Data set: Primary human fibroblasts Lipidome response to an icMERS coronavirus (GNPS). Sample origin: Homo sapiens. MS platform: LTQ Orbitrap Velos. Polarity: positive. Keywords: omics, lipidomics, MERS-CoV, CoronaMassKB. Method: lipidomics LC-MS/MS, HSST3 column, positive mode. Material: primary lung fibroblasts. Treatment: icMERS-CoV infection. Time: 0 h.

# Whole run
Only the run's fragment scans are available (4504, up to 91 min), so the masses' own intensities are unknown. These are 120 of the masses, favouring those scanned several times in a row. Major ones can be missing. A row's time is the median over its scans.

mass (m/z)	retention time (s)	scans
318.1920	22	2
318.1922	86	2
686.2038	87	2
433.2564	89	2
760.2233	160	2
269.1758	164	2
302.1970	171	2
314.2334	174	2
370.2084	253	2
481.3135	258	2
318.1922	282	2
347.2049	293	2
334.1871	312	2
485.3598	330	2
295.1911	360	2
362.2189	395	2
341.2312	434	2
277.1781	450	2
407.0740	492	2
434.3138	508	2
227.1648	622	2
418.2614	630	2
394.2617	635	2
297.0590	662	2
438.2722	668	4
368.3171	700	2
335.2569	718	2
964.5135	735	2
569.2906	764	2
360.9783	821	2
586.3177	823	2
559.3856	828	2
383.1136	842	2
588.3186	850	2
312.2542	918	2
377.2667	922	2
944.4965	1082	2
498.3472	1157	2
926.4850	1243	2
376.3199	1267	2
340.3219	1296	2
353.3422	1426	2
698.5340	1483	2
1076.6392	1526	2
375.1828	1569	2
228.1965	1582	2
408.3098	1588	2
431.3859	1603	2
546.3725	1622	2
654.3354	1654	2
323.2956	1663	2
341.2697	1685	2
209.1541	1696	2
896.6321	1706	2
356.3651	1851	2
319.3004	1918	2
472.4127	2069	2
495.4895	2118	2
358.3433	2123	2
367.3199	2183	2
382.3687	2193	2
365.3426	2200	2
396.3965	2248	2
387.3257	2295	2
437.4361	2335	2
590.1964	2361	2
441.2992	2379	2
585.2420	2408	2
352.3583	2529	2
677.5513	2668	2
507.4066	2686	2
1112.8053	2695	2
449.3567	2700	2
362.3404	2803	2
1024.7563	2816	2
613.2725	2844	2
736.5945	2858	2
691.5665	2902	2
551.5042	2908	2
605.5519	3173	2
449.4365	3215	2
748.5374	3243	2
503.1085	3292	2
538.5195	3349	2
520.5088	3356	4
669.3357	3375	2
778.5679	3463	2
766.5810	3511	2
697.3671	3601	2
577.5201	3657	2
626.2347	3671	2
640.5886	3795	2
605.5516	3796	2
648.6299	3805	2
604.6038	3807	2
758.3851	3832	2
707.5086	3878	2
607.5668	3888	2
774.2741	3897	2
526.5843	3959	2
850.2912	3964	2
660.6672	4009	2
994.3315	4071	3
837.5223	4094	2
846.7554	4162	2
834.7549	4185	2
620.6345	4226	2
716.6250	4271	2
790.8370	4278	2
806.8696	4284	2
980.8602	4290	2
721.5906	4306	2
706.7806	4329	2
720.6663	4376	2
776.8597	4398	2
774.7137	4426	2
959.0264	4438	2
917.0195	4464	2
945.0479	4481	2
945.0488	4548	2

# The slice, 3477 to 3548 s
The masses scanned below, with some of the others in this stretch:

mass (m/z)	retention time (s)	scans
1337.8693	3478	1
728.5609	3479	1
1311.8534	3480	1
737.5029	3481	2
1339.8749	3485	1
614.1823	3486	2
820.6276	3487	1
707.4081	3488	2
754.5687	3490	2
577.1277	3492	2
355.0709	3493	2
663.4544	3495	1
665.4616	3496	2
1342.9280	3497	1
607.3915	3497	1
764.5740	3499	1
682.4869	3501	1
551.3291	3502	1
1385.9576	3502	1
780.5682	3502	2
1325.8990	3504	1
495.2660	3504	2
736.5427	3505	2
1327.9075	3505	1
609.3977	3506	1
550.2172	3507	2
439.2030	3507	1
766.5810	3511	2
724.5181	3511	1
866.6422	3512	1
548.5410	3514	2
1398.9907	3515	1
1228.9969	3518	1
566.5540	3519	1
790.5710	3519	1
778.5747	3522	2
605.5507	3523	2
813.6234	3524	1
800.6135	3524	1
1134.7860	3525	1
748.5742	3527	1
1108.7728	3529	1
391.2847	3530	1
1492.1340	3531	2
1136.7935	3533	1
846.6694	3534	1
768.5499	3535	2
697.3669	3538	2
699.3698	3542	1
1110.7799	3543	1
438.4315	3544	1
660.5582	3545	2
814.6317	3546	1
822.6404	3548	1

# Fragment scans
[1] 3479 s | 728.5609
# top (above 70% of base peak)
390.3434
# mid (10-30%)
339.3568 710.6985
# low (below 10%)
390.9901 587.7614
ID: Tentatively the lipid PE 36:1 (C41H80NO8P, [M+H-H2O]+). A better scan would help confirm this. (p = 0.69)

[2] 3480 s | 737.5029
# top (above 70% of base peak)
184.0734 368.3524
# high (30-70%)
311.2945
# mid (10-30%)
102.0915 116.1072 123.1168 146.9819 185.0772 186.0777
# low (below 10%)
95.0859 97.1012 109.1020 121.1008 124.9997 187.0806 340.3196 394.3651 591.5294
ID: By mass alone: 123.1168 C9H15+, 95.0859 C7H11+.

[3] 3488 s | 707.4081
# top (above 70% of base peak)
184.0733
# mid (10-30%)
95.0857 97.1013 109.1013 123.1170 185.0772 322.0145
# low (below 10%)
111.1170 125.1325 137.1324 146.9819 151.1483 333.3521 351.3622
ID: By mass alone: 137.1324 C10H17+, 123.1170 C9H15+, 111.1170 C8H15+, 109.1013 C8H13+, 97.1013 C7H13+, 95.0857 C7H11+.

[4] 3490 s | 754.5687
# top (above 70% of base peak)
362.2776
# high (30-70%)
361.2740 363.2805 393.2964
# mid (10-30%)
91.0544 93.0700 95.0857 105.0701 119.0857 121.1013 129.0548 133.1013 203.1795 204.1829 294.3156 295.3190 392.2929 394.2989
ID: By mass alone: 133.1013 C10H13+, 121.1013 C9H13+, 119.0857 C9H11+, 105.0701 C8H9+, 95.0857 C7H11+, 93.0700 C7H9+, 91.0544 C7H7+.

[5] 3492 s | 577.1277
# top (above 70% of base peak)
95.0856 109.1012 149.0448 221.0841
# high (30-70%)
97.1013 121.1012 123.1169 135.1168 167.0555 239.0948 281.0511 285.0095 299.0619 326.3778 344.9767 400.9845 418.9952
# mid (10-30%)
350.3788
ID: By mass alone: 135.1168 C10H15+, 123.1169 C9H15+, 121.1012 C9H13+, 109.1012 C8H13+, 97.1013 C7H13+, 95.0856 C7H11+.

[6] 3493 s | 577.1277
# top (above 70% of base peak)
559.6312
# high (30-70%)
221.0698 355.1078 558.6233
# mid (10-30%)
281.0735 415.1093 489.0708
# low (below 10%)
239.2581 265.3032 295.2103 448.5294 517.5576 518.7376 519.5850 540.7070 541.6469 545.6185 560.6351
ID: Likely siloxane background ion. A better scan would help confirm this. (p = 0.93)

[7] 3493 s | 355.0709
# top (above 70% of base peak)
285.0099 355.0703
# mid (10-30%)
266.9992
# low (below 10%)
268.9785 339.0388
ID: Likely siloxane background ion. (p = 0.95)

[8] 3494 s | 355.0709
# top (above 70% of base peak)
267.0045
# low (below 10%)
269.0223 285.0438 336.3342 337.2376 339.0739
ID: Likely siloxane background ion. A better scan would help confirm this. (p = 0.93)

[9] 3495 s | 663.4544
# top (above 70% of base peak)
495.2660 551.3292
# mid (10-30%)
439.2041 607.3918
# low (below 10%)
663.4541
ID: [M+H]+ of C42H63O4P; probably Tris(2,4-di-tert-butylphenyl)phosphate, CC(C)(C)c1ccc(OP(=O)(Oc2ccc(C(C)(C)C)cc2C(C)(C)C)Oc2ccc(C(C)(C)C)cc2C(C)(C)C)c(C(C)(C)C)c1 or a near isomer. (p = 0.75). Likely class: Organic phosphoric acids and derivatives.
Candidates for C42H63O4P [M+H]+, with the chance of each: Tris(2,4-di-tert-butylphenyl)phosphate, CC(C)(C)c1ccc(OP(=O)(Oc2ccc(C(C)(C)C)cc2C(C)(C)C)Oc2ccc(C(C)(C)C)cc2C(C)(C)C)c(C(C)(C)C)c1: 40%; tris(3,5-ditert-butylphenyl) phosphate, CC(C)(C)c1cc(OP(=O)(Oc2cc(C(C)(C)C)cc(C(C)(C)C)c2)Oc2cc(C(C)(C)C)cc(C(C)(C)C)c2)cc(C(C)(C)C)c1: 4%; not listed: 56%
Fragment ions: m/z 663.4541 C42H64O4P+ (precursor); m/z 607.3918 C38H56O4P+ (C4H8 lost); m/z 551.3292 C34H48O4P+ (C8H16 lost); m/z 495.2660 C30H40O4P+ (C12H24 lost); m/z 439.2041 C26H32O4P+

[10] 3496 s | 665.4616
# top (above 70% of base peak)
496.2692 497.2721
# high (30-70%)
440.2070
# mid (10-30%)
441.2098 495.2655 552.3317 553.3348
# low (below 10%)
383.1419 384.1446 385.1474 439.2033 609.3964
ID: Composition C42H64O4P+; not identified further. The selected precursor is its M+2 isotope peak.

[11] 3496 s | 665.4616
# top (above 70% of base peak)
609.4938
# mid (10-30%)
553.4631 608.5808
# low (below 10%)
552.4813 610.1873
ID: Composition C42H64O4P+; not identified further. The selected precursor is its M+2 isotope peak.

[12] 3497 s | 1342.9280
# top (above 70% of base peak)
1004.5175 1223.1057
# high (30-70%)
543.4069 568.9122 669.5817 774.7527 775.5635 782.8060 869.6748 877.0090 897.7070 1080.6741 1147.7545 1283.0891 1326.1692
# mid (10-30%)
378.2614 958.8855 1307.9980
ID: Composition C84H130NO8P2+; not identified further. Another ion of the same compound would help confirm this. Much of the strong signal is not assigned to this ion.

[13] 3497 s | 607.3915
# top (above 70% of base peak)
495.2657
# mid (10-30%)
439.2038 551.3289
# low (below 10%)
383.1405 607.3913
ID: C38H56O4P+; most likely C38H55O4P as [M+H]+. No structure assigned. (p = 0.88). Likely class: Organic phosphoric acids and derivatives.
Candidates for C38H55O4P [M+H]+, with the chance of each: CC(C)(C)c1ccc(OP(=O)(Oc2ccc(C(C)(C)C)cc2C(C)(C)C)Oc2ccc(C(C)(C)C)cc2C(C)(C)C)cc1 (in silico): 16%; (2-tert-butylphenyl) bis(2,4-ditert-butylphenyl) phosphate, CC(C)(C)c1ccc(OP(=O)(Oc2ccccc2C(C)(C)C)Oc2ccc(C(C)(C)C)cc2C(C)(C)C)c(C(C)(C)C)c1: 4%; not listed: 80%
Fragment ions: m/z 607.3913 C38H56O4P+ (precursor); m/z 551.3289 C34H48O4P+ (C4H8 lost); m/z 495.2657 C30H40O4P+ (C8H16 lost); m/z 439.2038 C26H32O4P+ (C12H24 lost)

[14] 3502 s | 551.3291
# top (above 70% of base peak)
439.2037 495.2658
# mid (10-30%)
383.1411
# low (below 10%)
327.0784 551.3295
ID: [M+H]+ of C34H47O4P; a weak lead is bis(2,4-ditert-butylphenyl) phenyl phosphate, CC(C)(C)c1ccc(OP(=O)(Oc2ccccc2)Oc2ccc(C(C)(C)C)cc2C(C)(C)C)c(C(C)(C)C)c1 or something close to it. (p = 0.52).
Candidates for C34H47O4P [M+H]+, with the chance of each: bis(2,4-ditert-butylphenyl) phenyl phosphate, CC(C)(C)c1ccc(OP(=O)(Oc2ccccc2)Oc2ccc(C(C)(C)C)cc2C(C)(C)C)c(C(C)(C)C)c1: 36%; not listed: 64%
Fragment ions: m/z 551.3295 C34H48O4P+ (precursor); m/z 495.2658 C30H40O4P+ (C4H8 lost); m/z 439.2037 C26H32O4P+ (C8H16 lost); m/z 383.1411 C22H24O4P+ (C12H24 lost)

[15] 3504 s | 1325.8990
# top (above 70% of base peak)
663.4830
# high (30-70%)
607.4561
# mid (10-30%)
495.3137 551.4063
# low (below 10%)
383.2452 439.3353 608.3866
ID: Tentative composition C84H127O8P2+. Another ion of the same compound would help confirm this. Much of the strong signal is not assigned to this ion.

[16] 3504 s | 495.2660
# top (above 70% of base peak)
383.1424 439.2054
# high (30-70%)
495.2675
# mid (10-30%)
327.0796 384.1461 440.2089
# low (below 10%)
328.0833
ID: Composition C30H40O4P+; not identified further. (p = 1.00). Likely class: Organic phosphoric acids and derivatives.
Fragment ions: m/z 495.2675 C30H40O4P+ (precursor); m/z 439.2054 C26H32O4P+ (C4H8 lost); m/z 383.1424 C22H24O4P+ (C8H16 lost); m/z 327.0796 C18H16O4P+ (C12H24 lost)

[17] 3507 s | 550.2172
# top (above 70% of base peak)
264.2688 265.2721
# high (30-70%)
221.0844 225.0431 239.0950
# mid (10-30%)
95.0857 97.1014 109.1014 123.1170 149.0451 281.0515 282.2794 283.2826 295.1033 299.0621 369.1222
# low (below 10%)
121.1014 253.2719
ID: By mass alone: 123.1170 C9H15+, 121.1014 C9H13+, 109.1014 C8H13+, 97.1014 C7H13+, 95.0857 C7H11+.

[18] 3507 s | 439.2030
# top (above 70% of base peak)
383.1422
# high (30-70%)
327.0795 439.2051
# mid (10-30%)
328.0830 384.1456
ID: C26H32O4P+; most likely C26H31O4P as [M+H]+. No structure assigned. (p = 0.78).
Fragment ions: m/z 439.2051 C26H32O4P+ (precursor); m/z 383.1422 C22H24O4P+ (C4H8 lost); m/z 327.0795 C18H16O4P+ (C8H16 lost)

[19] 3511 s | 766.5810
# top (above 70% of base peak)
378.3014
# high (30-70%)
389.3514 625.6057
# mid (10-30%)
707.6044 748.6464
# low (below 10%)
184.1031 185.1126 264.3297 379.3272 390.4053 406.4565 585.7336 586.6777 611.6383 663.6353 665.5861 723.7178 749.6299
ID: Composition C44H81NO7P+; not identified further. (p = 0.97). Likely class: Glycerophospholipids. A better scan would help confirm this.
Fragment ions: m/z 378.3014 C23H40NO3+

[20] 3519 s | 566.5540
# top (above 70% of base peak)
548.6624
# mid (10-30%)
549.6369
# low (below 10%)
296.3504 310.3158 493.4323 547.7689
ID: Likely inorganic or metal-containing ion. (p = 0.65)

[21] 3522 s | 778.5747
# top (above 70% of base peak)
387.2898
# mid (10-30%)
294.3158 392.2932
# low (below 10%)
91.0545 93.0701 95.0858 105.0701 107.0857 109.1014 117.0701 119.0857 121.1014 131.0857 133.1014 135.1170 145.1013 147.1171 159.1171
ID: Composition C45H81NO7P+; not identified further. (p = 1.00). Likely class: Glycerophospholipids.
Fragment ions: m/z 387.2898 C25H39O3+; m/z 294.3158 C20H40N+; m/z 133.1014 C10H13+; m/z 131.0857 C10H11+; m/z 121.1014 C9H13+; m/z 119.0857 C9H11+; m/z 107.0857 C8H11+; m/z 105.0701 C8H9+; m/z 95.0858 C7H11+; m/z 93.0701 C7H9+; m/z 91.0545 C7H7+

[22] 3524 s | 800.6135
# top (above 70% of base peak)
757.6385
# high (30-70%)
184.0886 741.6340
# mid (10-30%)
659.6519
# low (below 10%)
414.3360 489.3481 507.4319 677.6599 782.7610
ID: Tentative composition C45H87NO8P+. A better scan would help confirm this.

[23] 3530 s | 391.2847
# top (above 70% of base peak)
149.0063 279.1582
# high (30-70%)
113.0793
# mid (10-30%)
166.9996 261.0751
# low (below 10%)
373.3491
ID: Tentative composition C24H39O4+. Much of the strong signal is not assigned to this ion.

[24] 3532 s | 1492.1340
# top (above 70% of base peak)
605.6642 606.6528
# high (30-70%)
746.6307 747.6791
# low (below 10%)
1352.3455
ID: Tentative composition C82H161N2O16P2+. Another ion of the same compound would help confirm this. Much of the strong signal is not assigned to this ion.

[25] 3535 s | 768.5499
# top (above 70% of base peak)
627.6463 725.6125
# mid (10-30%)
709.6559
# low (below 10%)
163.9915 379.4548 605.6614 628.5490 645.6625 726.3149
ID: Composition C41H80NNaO8P+; not identified further. A better scan would help confirm this. Much of the strong signal is not assigned to this ion.

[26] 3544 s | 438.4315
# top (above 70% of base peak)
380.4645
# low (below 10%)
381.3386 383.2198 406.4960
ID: Tentative composition C28H56NO2+. Much of the strong signal is not assigned to this ion.

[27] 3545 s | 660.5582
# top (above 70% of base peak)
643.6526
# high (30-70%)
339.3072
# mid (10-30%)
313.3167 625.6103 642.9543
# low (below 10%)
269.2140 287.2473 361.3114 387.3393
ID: Composition C41H74NO5+; not identified further. A better scan would help confirm this. Much of the strong signal is not assigned to this ion.

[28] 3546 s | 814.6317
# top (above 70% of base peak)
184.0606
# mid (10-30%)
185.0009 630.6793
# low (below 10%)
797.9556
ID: Tentative composition C46H89NO8P+. A better scan would help confirm this. (p = 0.73).
Fragment ions: m/z 185.0009 C7H6O4P+; m/z 184.0606 C8H10NO4+

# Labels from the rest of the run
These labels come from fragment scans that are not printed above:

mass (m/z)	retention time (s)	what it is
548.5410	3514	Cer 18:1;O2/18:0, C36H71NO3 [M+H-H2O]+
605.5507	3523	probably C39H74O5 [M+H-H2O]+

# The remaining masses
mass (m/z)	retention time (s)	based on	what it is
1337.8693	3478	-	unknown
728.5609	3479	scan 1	tentatively PE 36:1, C41H80NO8P [M+H-H2O]+
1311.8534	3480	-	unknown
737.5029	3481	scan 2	unknown
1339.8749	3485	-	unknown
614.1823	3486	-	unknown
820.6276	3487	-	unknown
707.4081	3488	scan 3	unknown
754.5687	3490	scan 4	unknown
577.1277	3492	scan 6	probably a siloxane background ion
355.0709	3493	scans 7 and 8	probably a siloxane background ion
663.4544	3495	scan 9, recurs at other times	likely Tris(2,4-di-tert-butylphenyl)phosphate or an isomer, C42H63O4P [M+H]+, usually a lab contaminant (perhaps background, or a peak's tail)
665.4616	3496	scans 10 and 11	perhaps an isotope peak of C42H64O4P+
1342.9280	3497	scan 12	probably C84H130NO8P2+ (the spectrum may be mixed)
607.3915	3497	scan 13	probably C38H55O4P [M+H]+
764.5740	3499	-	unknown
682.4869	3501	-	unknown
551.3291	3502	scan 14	tentatively bis(2,4-ditert-butylphenyl) phenyl phosphate or an isomer, C34H47O4P [M+H]+, usually a lab contaminant
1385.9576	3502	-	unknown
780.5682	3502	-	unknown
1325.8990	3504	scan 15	tentatively C84H127O8P2+ (the spectrum may be mixed)
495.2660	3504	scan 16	C30H40O4P+
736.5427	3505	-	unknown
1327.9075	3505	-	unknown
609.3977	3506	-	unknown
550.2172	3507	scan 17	unknown
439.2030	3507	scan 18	probably C26H31O4P [M+H]+
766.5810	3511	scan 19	probably C44H81NO7P+
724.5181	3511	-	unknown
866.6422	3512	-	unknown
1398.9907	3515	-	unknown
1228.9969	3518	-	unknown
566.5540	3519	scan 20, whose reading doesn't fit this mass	unknown
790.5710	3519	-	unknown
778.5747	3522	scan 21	C45H81NO7P+
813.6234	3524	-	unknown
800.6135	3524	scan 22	tentatively C45H87NO8P+
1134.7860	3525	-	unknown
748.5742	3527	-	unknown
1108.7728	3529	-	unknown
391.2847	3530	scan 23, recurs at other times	tentatively C24H39O4+ (the spectrum may be mixed) (perhaps background, or a peak's tail)
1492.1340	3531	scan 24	tentatively C82H161N2O16P2+ (the spectrum may be mixed)
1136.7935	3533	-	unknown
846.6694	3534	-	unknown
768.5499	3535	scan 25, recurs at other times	probably C41H80NNaO8P+ (the spectrum may be mixed) (perhaps background, or a peak's tail)
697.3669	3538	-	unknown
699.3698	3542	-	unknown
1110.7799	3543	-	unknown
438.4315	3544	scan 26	tentatively C28H56NO2+ (the spectrum may be mixed)
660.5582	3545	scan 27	probably C41H74NO5+ (the spectrum may be mixed)
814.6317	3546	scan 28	tentatively C46H89NO8P+
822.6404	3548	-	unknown